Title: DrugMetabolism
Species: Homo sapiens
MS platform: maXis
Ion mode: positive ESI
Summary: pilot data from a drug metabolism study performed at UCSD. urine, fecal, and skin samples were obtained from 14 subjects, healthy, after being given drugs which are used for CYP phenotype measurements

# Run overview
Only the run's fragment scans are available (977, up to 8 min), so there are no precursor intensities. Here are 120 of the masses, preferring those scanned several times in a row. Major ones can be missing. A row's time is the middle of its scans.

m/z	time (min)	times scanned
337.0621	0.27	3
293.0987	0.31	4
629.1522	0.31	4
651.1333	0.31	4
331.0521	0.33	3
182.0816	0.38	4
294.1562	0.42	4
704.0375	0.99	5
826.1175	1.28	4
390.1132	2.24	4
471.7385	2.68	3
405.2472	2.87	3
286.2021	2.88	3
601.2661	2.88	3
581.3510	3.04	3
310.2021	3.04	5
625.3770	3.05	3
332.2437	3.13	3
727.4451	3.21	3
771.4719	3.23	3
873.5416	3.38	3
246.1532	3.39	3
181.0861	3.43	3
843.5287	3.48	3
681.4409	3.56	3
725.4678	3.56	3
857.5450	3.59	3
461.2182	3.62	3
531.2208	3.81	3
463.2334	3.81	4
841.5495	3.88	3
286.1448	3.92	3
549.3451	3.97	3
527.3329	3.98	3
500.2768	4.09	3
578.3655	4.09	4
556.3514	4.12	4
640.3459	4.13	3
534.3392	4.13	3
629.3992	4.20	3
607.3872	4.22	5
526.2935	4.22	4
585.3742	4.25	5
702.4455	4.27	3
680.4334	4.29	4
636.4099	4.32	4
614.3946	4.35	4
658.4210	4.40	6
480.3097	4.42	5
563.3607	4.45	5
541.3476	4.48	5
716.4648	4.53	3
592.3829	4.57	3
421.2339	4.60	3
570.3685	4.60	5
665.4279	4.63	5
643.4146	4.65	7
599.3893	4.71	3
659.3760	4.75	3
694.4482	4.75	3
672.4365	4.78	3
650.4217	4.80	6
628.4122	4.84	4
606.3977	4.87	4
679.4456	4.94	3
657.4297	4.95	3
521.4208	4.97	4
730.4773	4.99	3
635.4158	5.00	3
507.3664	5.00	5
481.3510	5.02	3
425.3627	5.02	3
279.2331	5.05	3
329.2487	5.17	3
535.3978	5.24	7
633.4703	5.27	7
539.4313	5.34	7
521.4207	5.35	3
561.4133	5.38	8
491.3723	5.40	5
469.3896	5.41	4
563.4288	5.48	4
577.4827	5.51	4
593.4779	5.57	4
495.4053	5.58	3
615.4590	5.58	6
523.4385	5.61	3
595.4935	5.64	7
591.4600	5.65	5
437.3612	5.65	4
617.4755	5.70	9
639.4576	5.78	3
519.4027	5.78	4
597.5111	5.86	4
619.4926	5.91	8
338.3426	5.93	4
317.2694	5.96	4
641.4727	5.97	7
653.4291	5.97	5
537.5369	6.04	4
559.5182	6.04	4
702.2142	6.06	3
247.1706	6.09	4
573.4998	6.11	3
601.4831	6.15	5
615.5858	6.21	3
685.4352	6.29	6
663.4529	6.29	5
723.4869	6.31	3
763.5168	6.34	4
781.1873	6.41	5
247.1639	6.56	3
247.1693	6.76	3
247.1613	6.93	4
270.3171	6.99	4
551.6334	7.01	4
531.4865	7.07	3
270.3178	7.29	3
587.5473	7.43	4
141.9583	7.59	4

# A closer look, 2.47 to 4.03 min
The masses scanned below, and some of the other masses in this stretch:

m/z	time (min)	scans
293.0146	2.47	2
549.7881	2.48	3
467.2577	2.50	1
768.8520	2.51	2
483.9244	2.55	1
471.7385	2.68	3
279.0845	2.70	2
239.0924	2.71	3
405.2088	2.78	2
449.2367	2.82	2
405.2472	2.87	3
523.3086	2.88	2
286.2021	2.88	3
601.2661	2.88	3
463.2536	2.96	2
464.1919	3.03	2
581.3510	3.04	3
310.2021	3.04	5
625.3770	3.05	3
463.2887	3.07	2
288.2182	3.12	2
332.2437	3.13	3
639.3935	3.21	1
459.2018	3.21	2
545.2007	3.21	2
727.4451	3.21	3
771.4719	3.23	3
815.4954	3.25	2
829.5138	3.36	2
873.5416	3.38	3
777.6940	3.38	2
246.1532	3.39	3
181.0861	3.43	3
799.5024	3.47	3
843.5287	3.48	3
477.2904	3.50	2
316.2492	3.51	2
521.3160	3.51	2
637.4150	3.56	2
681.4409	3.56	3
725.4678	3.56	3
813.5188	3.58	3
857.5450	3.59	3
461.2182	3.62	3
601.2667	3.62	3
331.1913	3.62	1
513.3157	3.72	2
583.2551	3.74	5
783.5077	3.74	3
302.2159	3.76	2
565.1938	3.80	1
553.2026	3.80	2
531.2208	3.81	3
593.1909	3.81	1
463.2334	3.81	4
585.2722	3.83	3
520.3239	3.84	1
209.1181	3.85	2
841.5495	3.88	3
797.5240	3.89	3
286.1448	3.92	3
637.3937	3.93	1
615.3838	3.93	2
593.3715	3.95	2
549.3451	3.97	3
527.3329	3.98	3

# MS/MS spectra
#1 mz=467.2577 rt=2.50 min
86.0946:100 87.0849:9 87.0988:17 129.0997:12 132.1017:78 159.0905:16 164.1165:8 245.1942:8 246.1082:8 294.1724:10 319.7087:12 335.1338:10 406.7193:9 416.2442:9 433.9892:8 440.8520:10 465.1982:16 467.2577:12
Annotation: By mass alone: 86.0946 C5H12N+. Possible markers: 86.0946 (leucine or isoleucine immonium). No formula scored well. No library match.

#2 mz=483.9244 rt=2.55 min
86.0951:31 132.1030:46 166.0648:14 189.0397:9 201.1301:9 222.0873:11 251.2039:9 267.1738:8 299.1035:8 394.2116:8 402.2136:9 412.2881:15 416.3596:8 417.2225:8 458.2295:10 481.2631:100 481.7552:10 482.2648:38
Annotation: By mass alone: 132.1030 C6H14NO2+, 86.0951 C5H12N+. Possible markers: 86.0951 (leucine or isoleucine immonium). No formula scored well. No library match.

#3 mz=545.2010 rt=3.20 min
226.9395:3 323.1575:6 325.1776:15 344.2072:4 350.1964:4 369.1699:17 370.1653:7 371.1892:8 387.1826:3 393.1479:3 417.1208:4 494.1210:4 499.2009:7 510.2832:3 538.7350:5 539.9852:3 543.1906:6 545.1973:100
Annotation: Best ion formula, uncertain: C26H34NaO11+. This scan alone may not settle the call.

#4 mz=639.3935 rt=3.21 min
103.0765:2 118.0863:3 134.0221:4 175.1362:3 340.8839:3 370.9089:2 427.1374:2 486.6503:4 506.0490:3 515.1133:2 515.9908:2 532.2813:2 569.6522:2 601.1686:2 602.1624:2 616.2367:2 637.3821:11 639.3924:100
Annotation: By mass alone: 118.0863 C5H12NO2+, 103.0765 C5H11O2+. No formula scored well. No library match.

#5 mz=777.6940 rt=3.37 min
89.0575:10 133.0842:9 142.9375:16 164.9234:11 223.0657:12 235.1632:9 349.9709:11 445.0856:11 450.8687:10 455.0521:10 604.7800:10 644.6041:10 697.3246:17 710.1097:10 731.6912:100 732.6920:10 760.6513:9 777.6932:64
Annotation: The ion is C47H94NaO6+. This scan alone may not settle the call.

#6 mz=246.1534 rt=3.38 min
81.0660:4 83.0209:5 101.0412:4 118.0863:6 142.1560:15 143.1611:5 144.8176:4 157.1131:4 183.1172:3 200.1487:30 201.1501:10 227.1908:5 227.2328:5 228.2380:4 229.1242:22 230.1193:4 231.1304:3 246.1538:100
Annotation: The ion is C12H24NO2S+. This scan alone may not settle the call.

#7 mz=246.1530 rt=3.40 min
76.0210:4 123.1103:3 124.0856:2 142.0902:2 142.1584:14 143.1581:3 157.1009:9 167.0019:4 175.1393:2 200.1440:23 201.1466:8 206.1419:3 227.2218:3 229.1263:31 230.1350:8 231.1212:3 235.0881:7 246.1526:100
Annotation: Tentatively 2-octyl-1,3-thiazolidine-4-carboxylic acid, CCCCCCCCC1NC(C(=O)O)CS1 (C12H23NO2S, [M+H]+). Estimated probability 0.60. Likely class: Carboxylic acids and derivatives. This scan alone may not settle the call.
Ranked candidates for C12H23NO2S [M+H]+: 0.60 2-octyl-1,3-thiazolidine-4-carboxylic acid, CCCCCCCCC1NC(C(=O)O)CS1; 0.03 2-heptyl-2-methyl-1,3-thiazolidine-4-carboxylic acid, CCCCCCCC1(C)NC(C(=O)O)CS1; 0.37 none of these
Fragment ions: 76.0210 C2H6NS+; 142.1584 C9H20N+; 200.1440 C11H22NS+ (CH2O2 lost); 229.1263 C12H21O2S+ (NH3 lost); 246.1526 C12H24NO2S+ precursor

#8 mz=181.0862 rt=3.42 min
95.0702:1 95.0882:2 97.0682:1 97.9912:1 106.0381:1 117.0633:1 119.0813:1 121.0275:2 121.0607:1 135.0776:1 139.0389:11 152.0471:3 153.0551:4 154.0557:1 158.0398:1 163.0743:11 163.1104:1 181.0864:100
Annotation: Ion C10H13O3+, likely [M+H]+ of C10H12O3; structure open. This scan alone may not settle the call. Estimated probability 0.91.
Ranked candidates for C10H12O3 [M+H]+: 0.11 4-hydroxy-3-methyl-2,6,7,8-tetrahydrochromen-5-one, CC1=C(O)C2=C(CCCC2=O)OC1; 0.04 1-(2,4-Dihydroxyphenyl)-1-butanone, CCCC(=O)c1ccc(O)cc1O; 0.03 7-hydroxy-2-methyl-2,3,4a,5-tetrahydrochromen-4-one, CC1CC(=O)C2CC=C(O)C=C2O1; 0.82 none of these
Fragment ions: 121.0275 C7H5O2+ (C3H8O lost); 139.0389 C7H7O3+ (C3H6 lost); 153.0551 C8H9O3+ (C2H4 lost); 163.0743 C10H11O2+ (H2O lost); 181.0864 C10H13O3+ precursor

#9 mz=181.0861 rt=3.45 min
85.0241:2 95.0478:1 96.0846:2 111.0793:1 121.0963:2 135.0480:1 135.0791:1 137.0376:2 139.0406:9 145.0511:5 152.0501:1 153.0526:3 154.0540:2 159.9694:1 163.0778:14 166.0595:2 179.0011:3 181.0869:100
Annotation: Ion C10H13O3+, likely [M+H]+ of C10H12O3; structure open.

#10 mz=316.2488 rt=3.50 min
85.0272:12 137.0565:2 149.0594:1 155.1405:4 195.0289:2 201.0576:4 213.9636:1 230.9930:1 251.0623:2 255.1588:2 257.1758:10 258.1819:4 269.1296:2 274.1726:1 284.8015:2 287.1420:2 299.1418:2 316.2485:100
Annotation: The ion is C17H34NO4+.

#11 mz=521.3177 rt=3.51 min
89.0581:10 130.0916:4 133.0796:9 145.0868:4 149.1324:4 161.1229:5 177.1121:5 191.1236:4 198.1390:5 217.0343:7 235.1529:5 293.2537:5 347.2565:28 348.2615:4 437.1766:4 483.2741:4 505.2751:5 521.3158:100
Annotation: By mass alone: 149.1324 C11H17+, 89.0581 C4H9O2+. Possible markers: 89.0581 (polyethylene glycol unit). No formula scored well. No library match.

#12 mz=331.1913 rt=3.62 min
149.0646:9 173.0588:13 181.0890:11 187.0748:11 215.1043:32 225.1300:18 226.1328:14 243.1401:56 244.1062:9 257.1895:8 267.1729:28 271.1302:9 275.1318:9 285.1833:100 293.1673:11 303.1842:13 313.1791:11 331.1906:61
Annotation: Ion C20H27O4+, likely [M+H]+ of C20H26O4; structure open. Estimated probability 0.79. Likely class: Prenol lipids.
Ranked candidates for C20H26O4 [M+H]+: 0.26 Carnosol, CC(C)c1cc2c(c(O)c1O)C13CCCC(C)(C)C1CC2OC3=O; 0.07 CC(C)c1cc(O)c2c(c1O)C1CC3C(C)(C)CCCC23C(=O)O1; 0.67 none of these
Fragment ions: 173.0588 C11H9O2+; 187.0748 C12H11O2+; 215.1043 C14H15O2+; 257.1895 C18H25O+ (C2H2O3 lost); 267.1729 C19H23O+ (CH2O2 + H2O lost); 271.1302 C17H19O3+ (C3H8O lost); 285.1833 C19H25O2+ (CH2O2 lost); 313.1791 C20H25O3+ (H2O lost); 331.1906 C20H27O4+ precursor

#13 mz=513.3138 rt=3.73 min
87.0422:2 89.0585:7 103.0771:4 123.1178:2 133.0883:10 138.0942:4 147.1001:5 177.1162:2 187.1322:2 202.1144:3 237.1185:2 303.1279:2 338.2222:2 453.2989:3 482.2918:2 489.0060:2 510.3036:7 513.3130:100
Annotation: By mass alone: 123.1178 C9H15+, 89.0585 C4H9O2+, 87.0422 C4H7O2+. Possible markers: 89.0585 (polyethylene glycol unit). No formula scored well. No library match.

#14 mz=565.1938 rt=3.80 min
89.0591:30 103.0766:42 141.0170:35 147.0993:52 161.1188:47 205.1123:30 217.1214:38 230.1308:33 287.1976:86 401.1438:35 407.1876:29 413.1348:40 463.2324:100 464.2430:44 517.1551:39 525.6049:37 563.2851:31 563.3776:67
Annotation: By mass alone: 103.0766 C5H11O2+, 89.0591 C4H9O2+. Possible markers: 89.0591 (polyethylene glycol unit). No formula scored well. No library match.

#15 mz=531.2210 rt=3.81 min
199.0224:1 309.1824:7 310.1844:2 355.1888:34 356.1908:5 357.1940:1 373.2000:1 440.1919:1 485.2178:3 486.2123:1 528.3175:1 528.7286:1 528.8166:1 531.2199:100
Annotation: Ion C26H36NaO10+, likely [M+Na]+ of C26H36O10; structure open. Estimated probability 0.89.

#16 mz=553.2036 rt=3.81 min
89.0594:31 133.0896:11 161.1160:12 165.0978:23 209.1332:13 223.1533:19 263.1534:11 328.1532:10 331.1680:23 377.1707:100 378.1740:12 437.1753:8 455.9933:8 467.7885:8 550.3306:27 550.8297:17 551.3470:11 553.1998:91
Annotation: Appears at about the same time as scan 15, and together they fit one molecule, C26H36O10, as [M+Na]+ there and [M+2Na-H]+ here. From this scan alone: Neutral losses: C6H8O6 to 377.1707. By mass alone: 89.0594 C4H9O2+. Possible markers: 89.0594 (polyethylene glycol unit). No formula scored well. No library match.

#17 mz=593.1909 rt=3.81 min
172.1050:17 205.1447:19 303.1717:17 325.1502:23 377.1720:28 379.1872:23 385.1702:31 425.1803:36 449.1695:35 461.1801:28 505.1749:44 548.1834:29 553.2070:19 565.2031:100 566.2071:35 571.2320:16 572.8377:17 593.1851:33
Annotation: No formula scored well. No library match.

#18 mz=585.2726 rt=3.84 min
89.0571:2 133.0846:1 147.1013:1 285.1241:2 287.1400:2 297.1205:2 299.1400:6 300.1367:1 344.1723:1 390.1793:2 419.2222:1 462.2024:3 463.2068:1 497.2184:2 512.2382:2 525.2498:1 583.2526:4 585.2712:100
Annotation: Best ion formula, uncertain: C33H37N4O6+. Estimated probability 0.84. Likely class: Tetrapyrroles and derivatives.
Ranked candidates for C33H36N4O6 [M+H]+: 0.05 C=C=c1c(C)c(O)[nH]c1=Cc1[nH]c(Cc2[nH]c(C=c3[nH]c(O)c(C)c3=C=C)c(C)c2CCC(=O)O)c(CCC(=O)O)c1C; 0.05 C=Cc1c(Cc2[nH]c(C=C3NC(=O)C(C)=C3CCC(=O)O)c(C)c2C=C)[nH]c(C=C2NC(=O)C(C)=C2CCC(=O)O)c1C; 0.05 C=Cc1c(Cc2[nH]c(C=c3[nH]c(O)c(CCC(=O)O)c3=C)c(C)c2C=C)[nH]c(C=c2[nH]c(O)c(CCC(=O)O)c2=C)c1C; 0.04 C=C=c1c(C)c(O)[nH]c1=Cc1[nH]c(Cc2[nH]c(C=c3[nH]c(O)c(C)c3=C=C)c(CCC(=O)O)c2C)c(C)c1CCC(=O)O; 0.81 none of these
Fragment ions: 147.1013 C7H15O3+; 300.1367 C21H18NO+; 344.1723 C22H22N3O+; 497.2184 C29H29N4O4+ (C4H8O2 lost); 512.2382 C32H34NO5+ (CH3N3O lost); 525.2498 C31H33N4O4+ (C2H4O2 lost); 585.2712 C33H37N4O6+ precursor

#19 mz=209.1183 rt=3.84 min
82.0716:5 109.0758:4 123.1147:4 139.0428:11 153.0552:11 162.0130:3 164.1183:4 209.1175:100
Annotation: The ion is C12H17O3+. This scan alone may not settle the call.

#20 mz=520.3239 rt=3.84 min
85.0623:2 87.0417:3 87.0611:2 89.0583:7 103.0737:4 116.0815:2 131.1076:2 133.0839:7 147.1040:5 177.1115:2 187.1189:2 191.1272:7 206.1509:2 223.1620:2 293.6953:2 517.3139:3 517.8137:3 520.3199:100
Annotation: By mass alone: 131.1076 C7H15O2+, 89.0583 C4H9O2+. Possible markers: 89.0583 (polyethylene glycol unit). No formula scored well. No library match.

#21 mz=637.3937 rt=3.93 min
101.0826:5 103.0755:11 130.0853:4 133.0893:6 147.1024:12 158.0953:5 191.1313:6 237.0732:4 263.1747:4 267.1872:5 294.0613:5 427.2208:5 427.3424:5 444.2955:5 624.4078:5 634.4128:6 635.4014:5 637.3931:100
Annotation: Best ion formula, uncertain: C30H62KO11+. This ion alone may not settle the call.

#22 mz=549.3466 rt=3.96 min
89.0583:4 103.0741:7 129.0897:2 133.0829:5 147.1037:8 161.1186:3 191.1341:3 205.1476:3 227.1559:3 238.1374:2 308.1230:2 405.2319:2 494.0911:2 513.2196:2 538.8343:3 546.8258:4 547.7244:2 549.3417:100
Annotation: By mass alone: 89.0583 C4H9O2+. Possible markers: 89.0583 (polyethylene glycol unit). No formula scored well. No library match.

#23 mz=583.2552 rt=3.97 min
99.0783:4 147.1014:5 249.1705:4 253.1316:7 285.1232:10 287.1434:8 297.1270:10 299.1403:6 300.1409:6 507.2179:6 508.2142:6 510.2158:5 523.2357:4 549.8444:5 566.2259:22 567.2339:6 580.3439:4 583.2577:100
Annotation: Best ion formula, uncertain: C33H35N4O6+. Estimated probability 0.68.
Ranked candidates for C33H34N4O6 [M+H]+: 0.22 C=CC1=C(C)C(=O)NC1=Cc1[nH]c(Cc2[nH]c3c(c2CCC(=O)O)C(C)C2=C(C=C)C(=O)NC2=C3)c(CCC(=O)O)c1C; 0.78 none of these
Fragment ions: 147.1014 C7H15O3+; 253.1316 C16H17N2O+; 287.1434 C21H19O+; 297.1270 C22H17O+; 300.1409 C14H22NO6+; 508.2142 C32H30NO5+ (CH5N3O lost); 523.2357 C31H31N4O4+ (C2H4O2 lost); 566.2259 C33H32N3O6+ (NH3 lost); 583.2577 C33H35N4O6+ precursor

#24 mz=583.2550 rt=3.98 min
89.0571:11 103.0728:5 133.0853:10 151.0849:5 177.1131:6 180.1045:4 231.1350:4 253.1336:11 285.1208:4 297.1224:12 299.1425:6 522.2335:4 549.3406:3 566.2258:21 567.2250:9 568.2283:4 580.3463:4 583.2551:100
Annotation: Ion C33H35N4O6+, likely [M+H]+ of C33H34N4O6; structure open. This scan alone may not settle the call. Estimated probability 0.71.
Ranked candidates for C33H34N4O6 [M+H]+: 0.12 C=Cc1c(C=C2NC(=O)C(CCC(=O)O)=C2C)[nH]c(C=c2[nH]c(=CC3=NC(=O)C(CCC(=O)O)=C3C)c(C)c2C=C)c1C; 0.05 C=CC1=C(C)C(=O)NC1=Cc1[nH]c(C=c2[nH]c(=CC3=NC(=O)C(C)=C3C=C)c(C)c2CCC(=O)O)c(CCC(=O)O)c1C; 0.83 none of these
Fragment ions: 151.0849 C8H11N2O+; 253.1336 C16H17N2O+; 297.1224 C17H17N2O3+; 299.1425 C22H19O+; 522.2335 C32H32N3O4+ (CH3NO2 lost); 566.2258 C33H32N3O6+ (NH3 lost); 567.2250 C32H31N4O6+ (CH4 lost); 583.2551 C33H35N4O6+ precursor

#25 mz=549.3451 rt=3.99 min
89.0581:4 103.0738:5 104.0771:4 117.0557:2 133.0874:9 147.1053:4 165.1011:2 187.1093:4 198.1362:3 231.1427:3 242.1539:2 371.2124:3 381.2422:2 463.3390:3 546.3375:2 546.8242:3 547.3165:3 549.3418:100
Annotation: Neutral losses: C3H2O3 to 463.3390. By mass alone: 89.0581 C4H9O2+. Possible markers: 89.0581 (polyethylene glycol unit). No formula scored well. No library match.

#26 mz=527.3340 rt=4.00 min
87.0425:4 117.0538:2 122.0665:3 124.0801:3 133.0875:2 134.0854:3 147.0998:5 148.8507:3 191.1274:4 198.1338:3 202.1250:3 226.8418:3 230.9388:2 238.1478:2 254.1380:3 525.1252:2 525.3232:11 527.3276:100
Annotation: By mass alone: 117.0538 C5H9O3+, 87.0425 C4H7O2+. No formula scored well. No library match.

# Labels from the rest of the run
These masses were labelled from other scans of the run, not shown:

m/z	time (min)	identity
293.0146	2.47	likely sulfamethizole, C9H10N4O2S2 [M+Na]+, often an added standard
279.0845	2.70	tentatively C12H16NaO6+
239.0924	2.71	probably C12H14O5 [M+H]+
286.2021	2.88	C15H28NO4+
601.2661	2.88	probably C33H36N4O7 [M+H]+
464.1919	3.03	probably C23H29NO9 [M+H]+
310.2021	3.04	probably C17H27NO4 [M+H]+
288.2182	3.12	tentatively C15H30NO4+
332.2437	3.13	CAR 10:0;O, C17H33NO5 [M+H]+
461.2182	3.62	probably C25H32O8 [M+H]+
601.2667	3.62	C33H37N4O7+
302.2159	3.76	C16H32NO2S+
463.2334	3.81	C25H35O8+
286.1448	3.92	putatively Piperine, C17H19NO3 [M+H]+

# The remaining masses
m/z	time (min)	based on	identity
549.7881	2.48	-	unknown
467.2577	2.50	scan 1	unknown
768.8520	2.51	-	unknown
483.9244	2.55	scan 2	unknown
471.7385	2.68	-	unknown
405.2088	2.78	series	probably an ethoxylated polymer, one of a series 44.026 Da apart in neutral mass
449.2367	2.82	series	probably an ethoxylated polymer, one of a series 44.026 Da apart in neutral mass
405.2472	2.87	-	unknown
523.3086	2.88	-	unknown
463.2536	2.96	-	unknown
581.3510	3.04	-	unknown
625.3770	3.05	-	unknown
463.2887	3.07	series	probably an ethoxylated polymer, one of a series 44.026 Da apart in neutral mass
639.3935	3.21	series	probably an ethoxylated polymer, one of a series 44.026 Da apart in neutral mass
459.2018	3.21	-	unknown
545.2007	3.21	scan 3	tentatively C26H34NaO11+
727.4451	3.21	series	probably an ethoxylated polymer, one of a series 44.026 Da apart in neutral mass
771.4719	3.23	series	probably an ethoxylated polymer, one of a series 44.026 Da apart in neutral mass
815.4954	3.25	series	probably an ethoxylated polymer, one of a series 44.026 Da apart in neutral mass
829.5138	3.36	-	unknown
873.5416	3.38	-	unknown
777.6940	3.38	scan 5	probably C47H94NaO6+
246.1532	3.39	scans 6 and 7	tentatively 2-octyl-1,3-thiazolidine-4-carboxylic acid, C12H23NO2S [M+H]+
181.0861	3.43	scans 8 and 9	probably C10H12O3 [M+H]+
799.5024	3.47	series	probably an ethoxylated polymer, one of a series 44.026 Da apart in neutral mass
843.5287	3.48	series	probably an ethoxylated polymer, one of a series 44.026 Da apart in neutral mass
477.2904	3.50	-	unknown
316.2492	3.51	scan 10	probably C17H34NO4+
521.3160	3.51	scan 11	unknown
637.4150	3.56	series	probably an ethoxylated polymer, one of a series 44.026 Da apart in neutral mass
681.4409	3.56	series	probably an ethoxylated polymer, one of a series 44.026 Da apart in neutral mass
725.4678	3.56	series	probably an ethoxylated polymer, one of a series 44.026 Da apart in neutral mass
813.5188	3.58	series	probably an ethoxylated polymer, one of a series 44.026 Da apart in neutral mass
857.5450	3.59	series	probably an ethoxylated polymer, one of a series 44.026 Da apart in neutral mass
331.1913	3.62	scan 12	probably C20H26O4 [M+H]+
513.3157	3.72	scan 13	unknown
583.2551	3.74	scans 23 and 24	probably C33H34N4O6 [M+H]+
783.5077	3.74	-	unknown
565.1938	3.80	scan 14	unknown
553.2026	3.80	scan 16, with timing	probably [M+2Na-H]+ of the molecule that gives 531.2208 (C26H36O10)
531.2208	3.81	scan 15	probably C26H36O10 [M+Na]+
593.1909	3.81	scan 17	unknown
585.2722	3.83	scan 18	tentatively C33H37N4O6+
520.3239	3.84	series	probably an ethoxylated polymer, one of a series 44.026 Da apart in neutral mass
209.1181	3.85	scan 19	probably C12H17O3+
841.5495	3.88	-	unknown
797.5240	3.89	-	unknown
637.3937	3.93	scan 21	tentatively C30H62KO11+, in a PEG-type series, so probably a contaminant
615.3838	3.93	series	probably an ethoxylated polymer, one of a series 44.026 Da apart in neutral mass
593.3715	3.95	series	probably an ethoxylated polymer, one of a series 44.026 Da apart in neutral mass
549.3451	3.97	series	probably an ethoxylated polymer, one of a series 44.026 Da apart in neutral mass
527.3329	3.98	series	probably an ethoxylated polymer, one of a series 44.026 Da apart in neutral mass

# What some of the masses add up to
- At 3.81 min, 2 masses probably come from one molecule, C26H36O10: 531.2208 [M+Na]+ and 553.2026 [M+2Na-H]+.